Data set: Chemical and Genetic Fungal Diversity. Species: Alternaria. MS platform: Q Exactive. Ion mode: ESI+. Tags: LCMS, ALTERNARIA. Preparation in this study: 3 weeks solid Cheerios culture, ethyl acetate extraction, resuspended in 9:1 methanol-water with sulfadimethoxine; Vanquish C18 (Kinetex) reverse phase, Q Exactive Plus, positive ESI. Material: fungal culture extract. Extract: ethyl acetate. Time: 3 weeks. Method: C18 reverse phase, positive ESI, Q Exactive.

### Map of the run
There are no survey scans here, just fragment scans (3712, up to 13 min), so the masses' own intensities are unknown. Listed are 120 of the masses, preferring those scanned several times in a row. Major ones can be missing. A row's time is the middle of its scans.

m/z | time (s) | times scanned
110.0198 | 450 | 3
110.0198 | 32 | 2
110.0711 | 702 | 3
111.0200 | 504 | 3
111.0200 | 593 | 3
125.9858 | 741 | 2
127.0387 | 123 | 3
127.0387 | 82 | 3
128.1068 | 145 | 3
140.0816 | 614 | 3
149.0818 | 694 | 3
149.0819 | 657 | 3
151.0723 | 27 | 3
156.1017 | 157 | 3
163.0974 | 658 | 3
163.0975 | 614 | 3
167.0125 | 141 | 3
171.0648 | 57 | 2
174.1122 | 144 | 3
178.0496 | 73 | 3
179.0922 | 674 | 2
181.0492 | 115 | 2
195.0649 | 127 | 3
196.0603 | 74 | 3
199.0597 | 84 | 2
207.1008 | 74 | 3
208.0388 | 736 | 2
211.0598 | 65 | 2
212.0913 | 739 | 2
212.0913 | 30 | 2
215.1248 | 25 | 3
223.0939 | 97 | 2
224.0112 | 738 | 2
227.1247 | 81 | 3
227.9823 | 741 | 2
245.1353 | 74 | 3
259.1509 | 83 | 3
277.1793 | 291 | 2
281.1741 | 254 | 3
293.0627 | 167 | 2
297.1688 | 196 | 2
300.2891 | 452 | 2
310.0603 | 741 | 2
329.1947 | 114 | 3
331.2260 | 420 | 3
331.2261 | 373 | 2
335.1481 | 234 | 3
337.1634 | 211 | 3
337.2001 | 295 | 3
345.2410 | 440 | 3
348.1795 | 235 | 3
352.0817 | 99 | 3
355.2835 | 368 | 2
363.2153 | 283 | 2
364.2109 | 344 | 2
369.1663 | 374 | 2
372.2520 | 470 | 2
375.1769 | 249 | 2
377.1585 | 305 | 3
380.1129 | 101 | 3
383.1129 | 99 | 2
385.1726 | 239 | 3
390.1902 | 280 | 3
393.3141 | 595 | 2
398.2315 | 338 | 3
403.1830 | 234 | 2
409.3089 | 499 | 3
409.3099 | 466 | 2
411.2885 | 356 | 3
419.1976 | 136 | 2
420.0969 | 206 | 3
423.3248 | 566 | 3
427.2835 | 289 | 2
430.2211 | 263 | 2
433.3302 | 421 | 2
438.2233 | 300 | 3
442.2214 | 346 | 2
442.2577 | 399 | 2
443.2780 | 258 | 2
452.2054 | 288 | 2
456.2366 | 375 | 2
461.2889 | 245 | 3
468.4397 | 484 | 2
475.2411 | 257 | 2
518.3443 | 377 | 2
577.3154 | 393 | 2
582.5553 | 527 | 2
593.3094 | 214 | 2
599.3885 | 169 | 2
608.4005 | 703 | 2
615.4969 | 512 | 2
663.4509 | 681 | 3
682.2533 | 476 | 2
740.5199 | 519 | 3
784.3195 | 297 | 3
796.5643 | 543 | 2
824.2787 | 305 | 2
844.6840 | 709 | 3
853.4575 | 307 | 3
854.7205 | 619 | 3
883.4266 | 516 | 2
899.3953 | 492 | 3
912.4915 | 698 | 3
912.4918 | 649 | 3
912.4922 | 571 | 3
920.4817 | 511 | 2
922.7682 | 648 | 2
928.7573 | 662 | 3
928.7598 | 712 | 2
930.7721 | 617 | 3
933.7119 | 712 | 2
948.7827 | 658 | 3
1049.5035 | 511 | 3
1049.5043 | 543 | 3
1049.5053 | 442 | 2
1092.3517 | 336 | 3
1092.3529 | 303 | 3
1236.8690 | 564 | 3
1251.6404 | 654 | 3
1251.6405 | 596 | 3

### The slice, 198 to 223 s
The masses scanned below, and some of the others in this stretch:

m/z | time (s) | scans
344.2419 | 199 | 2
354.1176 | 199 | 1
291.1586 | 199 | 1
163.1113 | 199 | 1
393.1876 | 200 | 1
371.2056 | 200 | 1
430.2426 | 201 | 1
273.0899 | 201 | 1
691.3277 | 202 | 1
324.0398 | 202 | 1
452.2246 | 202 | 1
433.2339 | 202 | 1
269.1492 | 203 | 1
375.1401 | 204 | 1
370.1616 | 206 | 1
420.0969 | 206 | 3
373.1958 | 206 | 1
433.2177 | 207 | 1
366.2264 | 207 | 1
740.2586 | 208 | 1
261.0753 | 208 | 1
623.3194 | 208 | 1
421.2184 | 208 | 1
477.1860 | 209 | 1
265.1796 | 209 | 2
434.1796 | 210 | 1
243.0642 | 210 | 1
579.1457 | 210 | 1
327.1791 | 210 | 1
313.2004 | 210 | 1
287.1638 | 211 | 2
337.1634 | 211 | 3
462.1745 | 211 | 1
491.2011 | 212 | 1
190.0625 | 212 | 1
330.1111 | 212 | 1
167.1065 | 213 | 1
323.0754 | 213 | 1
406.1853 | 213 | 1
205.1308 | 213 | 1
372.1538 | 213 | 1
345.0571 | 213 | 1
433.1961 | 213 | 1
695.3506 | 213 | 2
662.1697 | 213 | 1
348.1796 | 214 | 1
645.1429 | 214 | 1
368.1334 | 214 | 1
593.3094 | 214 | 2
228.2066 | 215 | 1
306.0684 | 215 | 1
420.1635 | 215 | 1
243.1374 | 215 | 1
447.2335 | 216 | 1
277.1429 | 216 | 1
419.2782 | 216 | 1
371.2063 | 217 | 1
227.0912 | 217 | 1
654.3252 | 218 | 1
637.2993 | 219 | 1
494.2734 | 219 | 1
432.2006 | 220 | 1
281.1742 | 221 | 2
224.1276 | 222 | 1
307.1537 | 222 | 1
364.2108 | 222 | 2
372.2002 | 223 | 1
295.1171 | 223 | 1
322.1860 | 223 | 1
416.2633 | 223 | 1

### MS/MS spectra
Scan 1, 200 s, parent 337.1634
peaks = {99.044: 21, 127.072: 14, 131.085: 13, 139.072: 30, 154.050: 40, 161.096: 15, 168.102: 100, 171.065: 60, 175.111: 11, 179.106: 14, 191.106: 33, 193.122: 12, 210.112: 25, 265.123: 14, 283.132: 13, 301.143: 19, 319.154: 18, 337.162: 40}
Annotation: Likely formula C18H24O6 ([M+H]+, ion C18H25O6+). A better scan would help confirm this. Estimated probability 0.74.
Fragment ions:
m/z 337.162 C18H25O6+ precursor
m/z 319.154 C18H23O5+ loss of H2O
m/z 301.143 C18H21O4+ loss of 2 H2O
m/z 283.132 C18H19O3+ loss of 3 H2O
m/z 265.123 C18H17O2+
m/z 193.122 C12H17O2+
m/z 191.106 C12H15O2+
m/z 179.106 C11H15O2+
m/z 175.111 C12H15O+
m/z 171.065 C8H11O4+
m/z 161.096 C11H13O+
m/z 131.085 C10H11+
m/z 99.044 C5H7O2+

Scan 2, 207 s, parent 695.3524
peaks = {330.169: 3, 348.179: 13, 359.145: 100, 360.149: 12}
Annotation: Tentative composition C38H51N2O10+. Another ion of the same compound would help confirm this. Estimated probability 0.53.
Fragment ions:
m/z 359.145 C15H23N2O8+
m/z 348.179 C19H26NO5+

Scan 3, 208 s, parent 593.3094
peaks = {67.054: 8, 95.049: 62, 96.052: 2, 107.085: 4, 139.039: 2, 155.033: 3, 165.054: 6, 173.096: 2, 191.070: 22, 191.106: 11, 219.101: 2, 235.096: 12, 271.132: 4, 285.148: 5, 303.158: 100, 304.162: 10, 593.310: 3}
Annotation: Candidate ion formulas, none certain: C35H45O8+, score 0.82. Assuming C35H45O8+: fragments: 303.158 C18H23O4+, 285.148 C18H21O3+, 235.096 C13H15O4+, 191.106 C12H15O2+, 191.070 C11H11O3+, 165.054 C9H9O3+, 95.049 C6H7O+, 67.054 C5H7+. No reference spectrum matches.

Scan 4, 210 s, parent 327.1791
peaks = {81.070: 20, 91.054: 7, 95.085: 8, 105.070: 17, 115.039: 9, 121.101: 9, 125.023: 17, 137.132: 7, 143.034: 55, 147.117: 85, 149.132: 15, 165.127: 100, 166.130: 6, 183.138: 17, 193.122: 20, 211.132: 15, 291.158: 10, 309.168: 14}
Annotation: Composition C17H27O6+; not identified further. Estimated probability 1.00.
Fragment ions:
m/z 309.168 C17H25O5+ loss of H2O
m/z 291.158 C17H23O4+ loss of 2 H2O
m/z 211.132 C12H19O3+
m/z 193.122 C12H17O2+
m/z 183.138 C11H19O2+
m/z 165.127 C11H17O+
m/z 149.132 C11H17+
m/z 147.117 C11H15+
m/z 143.034 C6H7O4+
m/z 137.132 C10H17+
m/z 125.023 C6H5O3+
m/z 121.101 C9H13+
m/z 115.039 C5H7O3+
m/z 105.070 C8H9+
m/z 95.085 C7H11+
m/z 91.054 C7H7+
m/z 81.070 C6H9+

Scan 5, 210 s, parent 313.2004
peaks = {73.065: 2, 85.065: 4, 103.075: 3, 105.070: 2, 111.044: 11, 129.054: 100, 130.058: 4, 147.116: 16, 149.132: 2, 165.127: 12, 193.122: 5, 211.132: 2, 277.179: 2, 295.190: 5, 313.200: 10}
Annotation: Tentative composition C17H29O5+. Estimated probability 0.90.
Fragment ions:
m/z 313.200 C17H29O5+ precursor
m/z 295.190 C17H27O4+ loss of H2O
m/z 193.122 C12H17O2+
m/z 165.127 C11H17O+
m/z 147.116 C11H15+
m/z 129.054 C6H9O3+
m/z 111.044 C6H7O2+
m/z 85.065 C5H9O+

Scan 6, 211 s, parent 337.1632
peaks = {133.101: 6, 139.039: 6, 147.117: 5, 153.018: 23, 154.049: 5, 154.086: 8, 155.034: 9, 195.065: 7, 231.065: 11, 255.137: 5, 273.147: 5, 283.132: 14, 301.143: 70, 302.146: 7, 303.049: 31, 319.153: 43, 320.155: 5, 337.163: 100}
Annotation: Likely formula C18H24O6 ([M+H]+, ion C18H25O6+). Estimated probability 0.97.
Fragment ions:
m/z 337.163 C18H25O6+ precursor
m/z 319.153 C18H23O5+ loss of H2O
m/z 301.143 C18H21O4+ loss of 2 H2O
m/z 283.132 C18H19O3+ loss of 3 H2O
m/z 273.147 C17H21O3+ loss of CH2O2 + H2O
m/z 255.137 C17H19O2+
m/z 195.065 C10H11O4+
m/z 155.034 C7H7O4+
m/z 153.018 C7H5O4+
m/z 147.117 C11H15+
m/z 139.039 C7H7O3+
m/z 133.101 C10H13+

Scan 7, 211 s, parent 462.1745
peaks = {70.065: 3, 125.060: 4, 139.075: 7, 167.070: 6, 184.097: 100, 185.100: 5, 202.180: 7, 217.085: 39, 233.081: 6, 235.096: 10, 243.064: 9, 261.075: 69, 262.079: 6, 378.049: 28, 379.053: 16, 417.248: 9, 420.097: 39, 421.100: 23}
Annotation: Likely formula C23H27NO9 ([M+H]+, ion C23H28NO9+). Estimated probability 0.79.
Fragment ions:
m/z 261.075 C14H13O5+
m/z 243.064 C14H11O4+
m/z 235.096 C13H15O4+
m/z 233.081 C13H13O4+
m/z 217.085 C13H13O3+
m/z 184.097 C9H14NO3+
m/z 167.070 C9H11O3+
m/z 139.075 C8H11O2+
m/z 125.060 C7H9O2+

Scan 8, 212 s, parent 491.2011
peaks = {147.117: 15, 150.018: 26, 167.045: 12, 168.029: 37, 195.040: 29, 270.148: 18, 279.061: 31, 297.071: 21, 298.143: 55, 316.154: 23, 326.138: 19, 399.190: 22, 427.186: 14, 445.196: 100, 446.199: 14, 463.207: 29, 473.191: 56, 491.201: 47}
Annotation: Likely formula C24H30N2O9 ([M+H]+, ion C24H31N2O9+). Estimated probability 0.83.
Fragment ions:
m/z 491.201 C24H31N2O9+ precursor
m/z 473.191 C24H29N2O8+ loss of H2O
m/z 463.207 C23H31N2O8+ loss of CO
m/z 445.196 C23H29N2O7+ loss of CH2O2
m/z 427.186 C23H27N2O6+ loss of CH2O2 + H2O
m/z 399.190 C22H27N2O5+ loss of C2H4O4
m/z 326.138 C19H20NO4+
m/z 316.154 C18H22NO4+
m/z 298.143 C18H20NO3+
m/z 297.071 C12H13N2O7+
m/z 279.061 C12H11N2O6+
m/z 270.148 C17H20NO2+
m/z 195.040 C8H7N2O4+
m/z 168.029 C7H6NO4+
m/z 167.045 C7H7N2O3+
m/z 150.018 C7H4NO3+
m/z 147.117 C11H15+

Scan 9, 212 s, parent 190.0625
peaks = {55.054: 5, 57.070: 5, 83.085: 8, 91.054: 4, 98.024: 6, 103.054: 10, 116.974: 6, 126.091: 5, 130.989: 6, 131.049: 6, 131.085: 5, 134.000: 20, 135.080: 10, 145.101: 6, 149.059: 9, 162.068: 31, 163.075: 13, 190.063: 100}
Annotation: Likely formula C8H12ClNO2 ([M+H]+, ion C8H13ClNO2+). Estimated probability 0.73.
Fragment ions:
m/z 190.063 C8H13ClNO2+ precursor
m/z 162.068 C7H13ClNO+ loss of CO
m/z 134.000 C4H5ClNO2+ loss of C4H8
m/z 130.989 C5H4ClO2+ loss of C3H9N
m/z 126.091 C7H12NO+ loss of CHClO
m/z 116.974 C4H2ClO2+ loss of C4H11N
m/z 103.054 C8H7+
m/z 98.024 C4H4NO2+ loss of C4H9Cl
m/z 91.054 C7H7+
m/z 83.085 C6H11+
m/z 57.070 C4H9+
m/z 55.054 C4H7+

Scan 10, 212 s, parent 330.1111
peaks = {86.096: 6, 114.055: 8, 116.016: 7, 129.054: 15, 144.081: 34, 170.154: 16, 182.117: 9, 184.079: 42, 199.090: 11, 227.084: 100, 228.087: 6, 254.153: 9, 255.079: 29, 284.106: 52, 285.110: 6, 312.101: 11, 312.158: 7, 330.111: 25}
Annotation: Tentative composition C13H20N3O5S+. Estimated probability 0.51.
Fragment ions:
m/z 330.111 C13H20N3O5S+ precursor
m/z 312.101 C13H18N3O4S+ loss of H2O
m/z 284.106 C12H18N3O3S+ loss of CH2O2
m/z 255.079 C11H15N2O3S+ loss of C2H5NO2
m/z 227.084 C10H15N2O2S+
m/z 199.090 C9H15N2OS+
m/z 184.079 C9H14NOS+
m/z 182.117 C10H16NO2+
m/z 170.154 C10H20NO+
m/z 144.081 C10H10N+
m/z 129.054 C6H9O3+
m/z 116.016 C4H6NOS+
m/z 114.055 C5H8NO2+
m/z 86.096 C5H12N+

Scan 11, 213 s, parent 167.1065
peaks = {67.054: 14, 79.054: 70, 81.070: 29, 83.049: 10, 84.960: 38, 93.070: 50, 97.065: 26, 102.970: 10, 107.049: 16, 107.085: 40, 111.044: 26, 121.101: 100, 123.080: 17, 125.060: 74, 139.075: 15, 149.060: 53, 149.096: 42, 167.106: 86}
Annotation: Likely formula C10H14O2 ([M+H]+, ion C10H15O2+). Estimated probability 0.78.
Fragment ions:
m/z 167.106 C10H15O2+ precursor
m/z 149.096 C10H13O+ loss of H2O
m/z 139.075 C8H11O2+ loss of C2H4
m/z 125.060 C7H9O2+ loss of C3H6
m/z 123.080 C8H11O+ loss of C2H4O
m/z 121.101 C9H13+ loss of CH2O2
m/z 111.044 C6H7O2+ loss of C4H8
m/z 107.085 C8H11+ loss of C2H4O2
m/z 107.049 C7H7O+ loss of C3H8O
m/z 97.065 C6H9O+ loss of C4H6O
m/z 93.070 C7H9+ loss of C3H6O2
m/z 83.049 C5H7O+ loss of C5H8O
m/z 81.070 C6H9+ loss of C4H6O2
m/z 79.054 C6H7+ loss of C4H8O2
m/z 67.054 C5H7+

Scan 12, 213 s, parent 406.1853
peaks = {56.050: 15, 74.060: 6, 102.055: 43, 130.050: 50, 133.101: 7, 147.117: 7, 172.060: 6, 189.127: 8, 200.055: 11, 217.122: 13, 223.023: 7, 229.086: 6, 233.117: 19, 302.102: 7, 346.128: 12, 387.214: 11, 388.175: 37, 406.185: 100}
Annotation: Likely formula C21H27NO7 ([M+H]+, ion C21H28NO7+). Estimated probability 0.96.
Fragment ions:
m/z 406.185 C21H28NO7+ precursor
m/z 388.175 C21H26NO6+ loss of H2O
m/z 346.128 C18H20NO6+ loss of C3H8O
m/z 302.102 C16H16NO5+
m/z 233.117 C14H17O3+
m/z 229.086 C14H13O3+
m/z 223.023 C10H7O6+
m/z 217.122 C14H17O2+
m/z 200.055 C8H10NO5+
m/z 189.127 C13H17O+
m/z 172.060 C7H10NO4+
m/z 147.117 C11H15+
m/z 133.101 C10H13+
m/z 130.050 C5H8NO3+
m/z 102.055 C4H8NO2+
m/z 74.060 C3H8NO+
m/z 56.050 C3H6N+

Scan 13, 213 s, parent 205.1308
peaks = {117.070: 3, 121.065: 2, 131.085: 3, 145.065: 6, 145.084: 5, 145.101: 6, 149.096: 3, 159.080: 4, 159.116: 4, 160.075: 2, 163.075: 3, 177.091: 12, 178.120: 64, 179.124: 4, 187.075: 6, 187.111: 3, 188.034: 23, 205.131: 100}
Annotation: Tentative composition C10H18N2NaO+. A better scan would help confirm this. Estimated probability 0.81.
Fragment ions:
m/z 205.131 C10H18N2NaO+ precursor
m/z 178.120 C9H17NNaO+ loss of HCN
m/z 149.096 C10H13O+
m/z 131.085 C10H11+
m/z 117.070 C9H9+

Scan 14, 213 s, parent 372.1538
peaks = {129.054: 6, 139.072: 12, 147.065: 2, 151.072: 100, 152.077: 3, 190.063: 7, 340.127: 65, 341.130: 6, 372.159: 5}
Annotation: Reads as metal adduct ion. Estimated probability 0.56.

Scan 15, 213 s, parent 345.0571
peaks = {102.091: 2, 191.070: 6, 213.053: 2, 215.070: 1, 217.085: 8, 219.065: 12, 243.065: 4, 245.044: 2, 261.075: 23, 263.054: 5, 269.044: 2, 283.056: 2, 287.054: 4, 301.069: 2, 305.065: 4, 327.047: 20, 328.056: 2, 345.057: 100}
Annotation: Likely formula C15H14O8 ([M+Na]+, ion C15H14NaO8+). Estimated probability 0.74.
Fragment ions:
m/z 345.057 C15H14NaO8+ precursor
m/z 327.047 C15H12NaO7+ loss of H2O
m/z 305.065 C15H13O7+ loss of HNaO
m/z 301.069 C14H14NaO6+ loss of CO2
m/z 287.054 C15H11O6+
m/z 283.056 C14H12NaO5+ loss of CH2O3
m/z 269.044 C15H9O5+
m/z 263.054 C13H11O6+ loss of C2H3NaO2
m/z 261.075 C14H13O5+ loss of CHNaO3
m/z 245.044 C13H9O5+
m/z 243.065 C14H11O4+
m/z 219.065 C12H11O4+
m/z 217.085 C13H13O3+
m/z 215.070 C13H11O3+
m/z 213.053 C13H9O3+
m/z 191.070 C11H11O3+
Ranked candidates for C15H14O8 [M+Na]+:
COc1cc(O)c(C(=O)O)c(C2=CC(=O)OC2(C)CC(=O)O)c1 27%
Altenuic acid IV, COc1cc(O)c(C(=O)O)c(C(=CC(=O)O)C(C)=CC(=O)O)c1 12%
COc1cc(O)c2c(c1)C(=CC(=O)O)C(C)(CC(=O)O)OC2=O 3%
something else 58%

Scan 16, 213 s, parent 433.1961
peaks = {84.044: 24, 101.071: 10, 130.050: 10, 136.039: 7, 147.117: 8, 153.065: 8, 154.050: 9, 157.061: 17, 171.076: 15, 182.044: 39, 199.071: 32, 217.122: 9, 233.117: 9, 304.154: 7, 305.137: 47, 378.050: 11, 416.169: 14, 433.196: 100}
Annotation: Likely formula C22H28N2O7 ([M+H]+, ion C22H29N2O7+). Estimated probability 0.77. Class: Carboxylic acids and derivatives.
Fragment ions:
m/z 433.196 C22H29N2O7+ precursor
m/z 416.169 C22H26NO7+ loss of NH3
m/z 305.137 C17H21O5+
m/z 304.154 C17H22NO4+
m/z 233.117 C14H17O3+
m/z 217.122 C14H17O2+
m/z 199.071 C8H11N2O4+
m/z 182.044 C8H8NO4+
m/z 171.076 C7H11N2O3+
m/z 157.061 C6H9N2O3+
m/z 154.050 C7H8NO3+
m/z 153.065 C7H9N2O2+
m/z 147.117 C11H15+
m/z 136.039 C7H6NO2+
m/z 130.050 C5H8NO3+
m/z 101.071 C4H9N2O+
m/z 84.044 C4H6NO+

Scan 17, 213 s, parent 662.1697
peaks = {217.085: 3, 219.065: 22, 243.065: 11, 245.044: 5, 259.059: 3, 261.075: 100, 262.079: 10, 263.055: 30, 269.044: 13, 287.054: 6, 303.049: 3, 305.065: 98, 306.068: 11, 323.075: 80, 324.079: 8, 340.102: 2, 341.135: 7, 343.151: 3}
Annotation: Appears at about the same time as scan 15, and together they fit one molecule, C15H14O8, as [M+Na]+ there and [2M+NH4]+ here. That would make the ion C30H32NO16+.
Fragment ions:
m/z 323.075 C15H15O8+
m/z 305.065 C15H13O7+
m/z 287.054 C15H11O6+
m/z 269.044 C15H9O5+
m/z 263.055 C13H11O6+
m/z 261.075 C14H13O5+
m/z 245.044 C13H9O5+
m/z 243.065 C14H11O4+
m/z 219.065 C12H11O4+

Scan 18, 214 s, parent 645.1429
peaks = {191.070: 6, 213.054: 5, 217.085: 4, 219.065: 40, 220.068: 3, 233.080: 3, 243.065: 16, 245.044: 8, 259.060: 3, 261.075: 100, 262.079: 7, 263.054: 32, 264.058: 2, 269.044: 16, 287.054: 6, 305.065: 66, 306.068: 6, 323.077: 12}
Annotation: Elutes with scan 15, and the two masses fit one molecule, C15H14O8, as [M+Na]+ there and [2M+H]+ here. That would make the ion C30H29O16+.
Fragment ions:
m/z 305.065 C15H13O7+
m/z 287.054 C15H11O6+
m/z 269.044 C15H9O5+
m/z 263.054 C13H11O6+
m/z 261.075 C14H13O5+
m/z 245.044 C13H9O5+
m/z 243.065 C14H11O4+
m/z 219.065 C12H11O4+
m/z 213.054 C13H9O3+
m/z 191.070 C11H11O3+

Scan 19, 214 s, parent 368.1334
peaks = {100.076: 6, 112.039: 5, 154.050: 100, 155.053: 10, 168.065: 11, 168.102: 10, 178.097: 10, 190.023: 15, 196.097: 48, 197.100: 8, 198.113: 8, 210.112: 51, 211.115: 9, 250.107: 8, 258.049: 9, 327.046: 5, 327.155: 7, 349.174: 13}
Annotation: Tentative composition C17H22NO8+. A better scan would help confirm this. Estimated probability 0.81.
Fragment ions:
m/z 250.107 C13H16NO4+
m/z 210.112 C11H16NO3+
m/z 198.113 C10H16NO3+
m/z 196.097 C10H14NO3+
m/z 168.102 C9H14NO2+
m/z 168.065 C8H10NO3+
m/z 154.050 C7H8NO3+

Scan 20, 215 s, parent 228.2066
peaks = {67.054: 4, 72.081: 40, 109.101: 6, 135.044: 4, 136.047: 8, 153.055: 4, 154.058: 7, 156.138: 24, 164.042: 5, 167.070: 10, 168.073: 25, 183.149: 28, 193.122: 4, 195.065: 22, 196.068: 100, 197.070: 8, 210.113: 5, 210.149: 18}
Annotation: Composition C12H26N3O+; not identified further. A better scan would help confirm this. Much of the strong signal is not assigned to this ion.

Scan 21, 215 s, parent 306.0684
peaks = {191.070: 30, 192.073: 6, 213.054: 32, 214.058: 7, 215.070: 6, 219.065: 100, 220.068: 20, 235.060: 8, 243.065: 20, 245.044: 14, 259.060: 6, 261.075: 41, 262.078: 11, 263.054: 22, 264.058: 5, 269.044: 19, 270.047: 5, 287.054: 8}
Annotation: Likely formula C15H12O7 ([M+H]+, ion C15H13O7+). What was isolated is the M+1 isotope of that ion. Estimated probability 0.80.

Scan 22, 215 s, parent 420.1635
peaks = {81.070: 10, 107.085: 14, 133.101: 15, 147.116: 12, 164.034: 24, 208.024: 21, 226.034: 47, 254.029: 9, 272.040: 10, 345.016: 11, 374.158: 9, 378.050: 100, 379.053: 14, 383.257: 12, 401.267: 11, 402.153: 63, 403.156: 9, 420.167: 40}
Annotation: Likely formula C21H25NO8 ([M+H]+, ion C21H26NO8+). Estimated probability 0.91.
Fragment ions:
m/z 420.167 C21H26NO8+ precursor
m/z 402.153 C21H24NO7+ loss of H2O
m/z 374.158 C20H24NO6+ loss of CH2O2
m/z 272.040 C10H10NO8+
m/z 254.029 C10H8NO7+
m/z 226.034 C9H8NO6+
m/z 208.024 C9H6NO5+
m/z 164.034 C8H6NO3+
m/z 147.116 C11H15+
m/z 133.101 C10H13+
m/z 107.085 C8H11+
m/z 81.070 C6H9+

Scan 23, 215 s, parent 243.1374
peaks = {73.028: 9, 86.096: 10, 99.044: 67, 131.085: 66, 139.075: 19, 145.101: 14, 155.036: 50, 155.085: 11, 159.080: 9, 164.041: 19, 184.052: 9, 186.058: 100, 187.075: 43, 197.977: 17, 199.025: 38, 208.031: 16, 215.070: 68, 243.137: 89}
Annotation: Precursor loses C4H8 to 187.075. Fragments with one fitting formula: 155.085 C12H11+, 145.101 C11H13+, 131.085 C10H11+, 99.044 C5H7O2+, 86.096 C5H12N+, 73.028 C3H5O2+. No formula scored well. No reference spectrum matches.

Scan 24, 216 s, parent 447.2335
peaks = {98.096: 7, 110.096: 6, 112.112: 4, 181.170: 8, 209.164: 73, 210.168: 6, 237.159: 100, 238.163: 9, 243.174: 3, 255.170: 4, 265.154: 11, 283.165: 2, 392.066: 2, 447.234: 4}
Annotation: Fragments with one fitting formula: 110.096 C7H12N+, 98.096 C6H12N+. Candidate ion formulas, none certain: C20H35N2O9+, score 0.10. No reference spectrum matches.

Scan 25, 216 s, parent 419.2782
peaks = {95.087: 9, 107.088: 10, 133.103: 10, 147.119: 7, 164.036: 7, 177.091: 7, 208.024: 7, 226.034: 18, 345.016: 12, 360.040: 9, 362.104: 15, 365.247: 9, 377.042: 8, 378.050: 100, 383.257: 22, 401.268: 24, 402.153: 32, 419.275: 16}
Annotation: Tentative composition C25H39O5+. A better scan would help confirm this. Much of the strong signal is not assigned to this ion.

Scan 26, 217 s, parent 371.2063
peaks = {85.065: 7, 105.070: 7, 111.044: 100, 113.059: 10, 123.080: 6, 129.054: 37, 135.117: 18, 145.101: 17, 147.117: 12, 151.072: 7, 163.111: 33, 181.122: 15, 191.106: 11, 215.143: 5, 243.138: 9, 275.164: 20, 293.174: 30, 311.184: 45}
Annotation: Likely formula C19H30O7 ([M+H]+, ion C19H31O7+). Estimated probability 0.88.
Fragment ions:
m/z 311.184 C17H27O5+ loss of C2H4O2
m/z 293.174 C17H25O4+ loss of C2H6O3
m/z 275.164 C17H23O3+
m/z 243.138 C16H19O2+
m/z 191.106 C12H15O2+
m/z 181.122 C11H17O2+
m/z 163.111 C11H15O+
m/z 147.117 C11H15+
m/z 145.101 C11H13+
m/z 135.117 C10H15+
m/z 129.054 C6H9O3+
m/z 123.080 C8H11O+
m/z 113.059 C6H9O2+
m/z 111.044 C6H7O2+
m/z 105.070 C8H9+
m/z 85.065 C5H9O+

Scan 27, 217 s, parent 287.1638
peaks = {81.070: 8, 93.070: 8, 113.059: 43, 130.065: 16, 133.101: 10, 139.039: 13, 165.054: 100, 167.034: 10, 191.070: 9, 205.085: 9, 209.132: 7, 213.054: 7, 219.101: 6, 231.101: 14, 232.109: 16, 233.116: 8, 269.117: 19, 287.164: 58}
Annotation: Composition C18H23O3+; not identified further. Estimated probability 0.99.
Fragment ions:
m/z 287.164 C18H23O3+ precursor
m/z 233.116 C14H17O3+ loss of C4H6
m/z 232.109 C14H16O3+•
m/z 231.101 C14H15O3+ loss of C4H8
m/z 219.101 C13H15O3+ loss of C5H8
m/z 209.132 C16H17+ loss of C2H6O3
m/z 205.085 C12H13O3+ loss of C6H10
m/z 191.070 C11H11O3+ loss of C7H12
m/z 165.054 C9H9O3+
m/z 139.039 C7H7O3+
m/z 133.101 C10H13+
m/z 113.059 C6H9O2+
m/z 93.070 C7H9+
m/z 81.070 C6H9+
Ranked candidates:
COc1cc(C2C(C)C=CC3CC=CCC32)oc(=O)c1C as [M+H]+ (in silico) 7%
prosolanapyrone II, CC=CC=CCCCCC=Cc1cc(OC)c(CO)c(=O)o1 as [M+H-H2O]+ 5%
something else 88%

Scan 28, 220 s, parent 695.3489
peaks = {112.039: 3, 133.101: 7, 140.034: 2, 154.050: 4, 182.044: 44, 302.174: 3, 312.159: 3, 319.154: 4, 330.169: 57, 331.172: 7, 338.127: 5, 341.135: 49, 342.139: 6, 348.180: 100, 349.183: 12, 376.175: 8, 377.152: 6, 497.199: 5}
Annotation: Tentative composition C38H51N2O10+. Estimated probability 0.53.
Fragment ions:
m/z 377.152 C27H21O2+
m/z 376.175 C20H26NO6+
m/z 348.180 C19H26NO5+
m/z 330.169 C19H24NO4+
m/z 182.044 C8H8NO4+
m/z 154.050 C7H8NO3+
m/z 133.101 C10H13+

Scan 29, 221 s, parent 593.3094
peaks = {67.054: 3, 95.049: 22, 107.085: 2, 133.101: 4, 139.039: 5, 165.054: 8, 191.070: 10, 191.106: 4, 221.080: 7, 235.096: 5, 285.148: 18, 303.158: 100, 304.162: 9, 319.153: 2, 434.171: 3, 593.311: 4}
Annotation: Candidate ion formulas, none certain: C35H45O8+, score 0.84. Assuming C35H45O8+: fragments: 303.158 C18H23O4+, 285.148 C18H21O3+, 235.096 C13H15O4+, 221.080 C12H13O4+, 191.106 C12H15O2+, 191.070 C11H11O3+, 165.054 C9H9O3+, 139.039 C7H7O3+, 133.101 C10H13+, 95.049 C6H7O+. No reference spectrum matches.

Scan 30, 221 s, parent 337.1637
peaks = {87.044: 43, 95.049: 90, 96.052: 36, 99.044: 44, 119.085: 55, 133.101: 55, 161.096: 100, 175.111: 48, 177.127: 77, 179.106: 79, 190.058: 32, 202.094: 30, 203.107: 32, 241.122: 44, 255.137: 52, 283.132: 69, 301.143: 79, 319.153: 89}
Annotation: Composition C18H25O6+; not identified further. Estimated probability 0.99.
Fragment ions:
m/z 319.153 C18H23O5+ loss of H2O
m/z 301.143 C18H21O4+ loss of 2 H2O
m/z 283.132 C18H19O3+ loss of 3 H2O
m/z 255.137 C17H19O2+
m/z 241.122 C16H17O2+
m/z 203.107 C13H15O2+
m/z 179.106 C11H15O2+
m/z 177.127 C12H17O+
m/z 175.111 C12H15O+
m/z 161.096 C11H13O+
m/z 133.101 C10H13+
m/z 119.085 C9H11+
m/z 99.044 C5H7O2+
m/z 95.049 C6H7O+
m/z 87.044 C4H7O2+

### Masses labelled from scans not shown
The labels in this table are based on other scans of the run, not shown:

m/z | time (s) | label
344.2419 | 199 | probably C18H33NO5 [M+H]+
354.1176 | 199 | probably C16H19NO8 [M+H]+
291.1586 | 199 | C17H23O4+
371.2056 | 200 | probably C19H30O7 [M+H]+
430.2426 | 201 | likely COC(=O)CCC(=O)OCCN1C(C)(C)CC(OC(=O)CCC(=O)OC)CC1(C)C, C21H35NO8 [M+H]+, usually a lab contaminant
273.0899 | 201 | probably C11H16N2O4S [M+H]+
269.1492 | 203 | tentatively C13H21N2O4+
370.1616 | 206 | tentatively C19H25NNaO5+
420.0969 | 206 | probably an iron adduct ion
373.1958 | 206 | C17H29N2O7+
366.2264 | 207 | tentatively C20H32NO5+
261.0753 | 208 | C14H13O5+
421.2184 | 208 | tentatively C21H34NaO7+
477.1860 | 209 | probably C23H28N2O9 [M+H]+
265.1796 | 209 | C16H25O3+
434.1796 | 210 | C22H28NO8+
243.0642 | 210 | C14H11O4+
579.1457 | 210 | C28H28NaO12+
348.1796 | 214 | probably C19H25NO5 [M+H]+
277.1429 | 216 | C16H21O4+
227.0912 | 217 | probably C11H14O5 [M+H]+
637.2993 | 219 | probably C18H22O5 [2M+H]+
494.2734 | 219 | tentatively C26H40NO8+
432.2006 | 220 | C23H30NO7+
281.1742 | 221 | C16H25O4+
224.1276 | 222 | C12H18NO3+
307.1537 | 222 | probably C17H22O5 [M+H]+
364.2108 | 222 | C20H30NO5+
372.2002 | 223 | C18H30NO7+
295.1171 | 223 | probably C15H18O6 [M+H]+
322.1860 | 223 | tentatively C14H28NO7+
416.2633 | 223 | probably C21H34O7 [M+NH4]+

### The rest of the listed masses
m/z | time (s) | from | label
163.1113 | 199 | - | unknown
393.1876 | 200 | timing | probably [M+Na]+ of the molecule that gives 371.2056 (C19H30O7)
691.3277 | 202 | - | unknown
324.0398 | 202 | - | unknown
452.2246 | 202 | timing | probably [M+Na]+ of the molecule that gives 430.2426 (C21H35NO8), usually a lab contaminant
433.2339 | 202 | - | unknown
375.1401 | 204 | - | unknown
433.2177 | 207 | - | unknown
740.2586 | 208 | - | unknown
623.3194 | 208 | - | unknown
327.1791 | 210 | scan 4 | C17H27O6+
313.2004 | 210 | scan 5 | tentatively C17H29O5+
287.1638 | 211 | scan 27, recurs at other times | C18H23O3+ (perhaps background, or a peak's tail)
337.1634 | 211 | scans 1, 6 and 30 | probably C18H24O6 [M+H]+
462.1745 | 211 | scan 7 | probably C23H27NO9 [M+H]+
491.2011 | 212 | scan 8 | probably C24H30N2O9 [M+H]+
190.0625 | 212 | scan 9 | probably C8H12ClNO2 [M+H]+
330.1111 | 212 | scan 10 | tentatively C13H20N3O5S+
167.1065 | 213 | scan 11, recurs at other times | probably C10H14O2 [M+H]+ (perhaps background, or a peak's tail)
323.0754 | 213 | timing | probably [M+H]+ of the molecule that gives 345.0571 (C15H14O8)
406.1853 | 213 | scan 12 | probably C21H27NO7 [M+H]+
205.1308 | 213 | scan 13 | tentatively C10H18N2NaO+
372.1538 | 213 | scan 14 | probably a metal adduct ion
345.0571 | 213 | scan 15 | probably C15H14O8 [M+Na]+
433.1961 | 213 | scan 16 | probably C22H28N2O7 [M+H]+
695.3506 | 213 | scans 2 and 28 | tentatively C38H51N2O10+
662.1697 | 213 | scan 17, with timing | probably [2M+NH4]+ of the molecule that gives 345.0571 (C15H14O8)
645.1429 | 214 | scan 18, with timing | probably [2M+H]+ of the molecule that gives 345.0571 (C15H14O8)
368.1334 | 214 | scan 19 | tentatively C17H22NO8+
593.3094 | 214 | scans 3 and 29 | unknown
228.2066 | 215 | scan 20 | probably C12H26N3O+ (the spectrum may be mixed)
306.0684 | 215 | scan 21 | perhaps an isotope peak of C15H13O7+
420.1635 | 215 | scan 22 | probably C21H25NO8 [M+H]+
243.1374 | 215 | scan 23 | unknown
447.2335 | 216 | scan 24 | unknown
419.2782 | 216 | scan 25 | tentatively C25H39O5+ (the spectrum may be mixed)
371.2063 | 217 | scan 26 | probably C19H30O7 [M+H]+
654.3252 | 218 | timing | probably [2M+NH4]+ of the molecule that gives 637.2993 (C18H22O5)

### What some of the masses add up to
- At 200 s, 2 masses probably come from one molecule, C19H30O7: 371.2056 [M+H]+ and 393.1876 [M+Na]+.
- At 201 s, 2 masses probably come from one molecule, likely COC(=O)CCC(=O)OCCN1C(C)(C)CC(OC(=O)CCC(=O)OC)CC1(C)C (C21H35NO8), usually a lab contaminant: 430.2426 [M+H]+ and 452.2246 [M+Na]+.
- At 213 s, 4 masses probably come from one molecule, C15H14O8: 345.0571 [M+Na]+, 323.0754 [M+H]+, 645.1429 [2M+H]+ and 662.1697 [2M+NH4]+.
- At 219 s, 2 masses probably come from one molecule, C18H22O5: 637.2993 [2M+H]+ and 654.3252 [2M+NH4]+.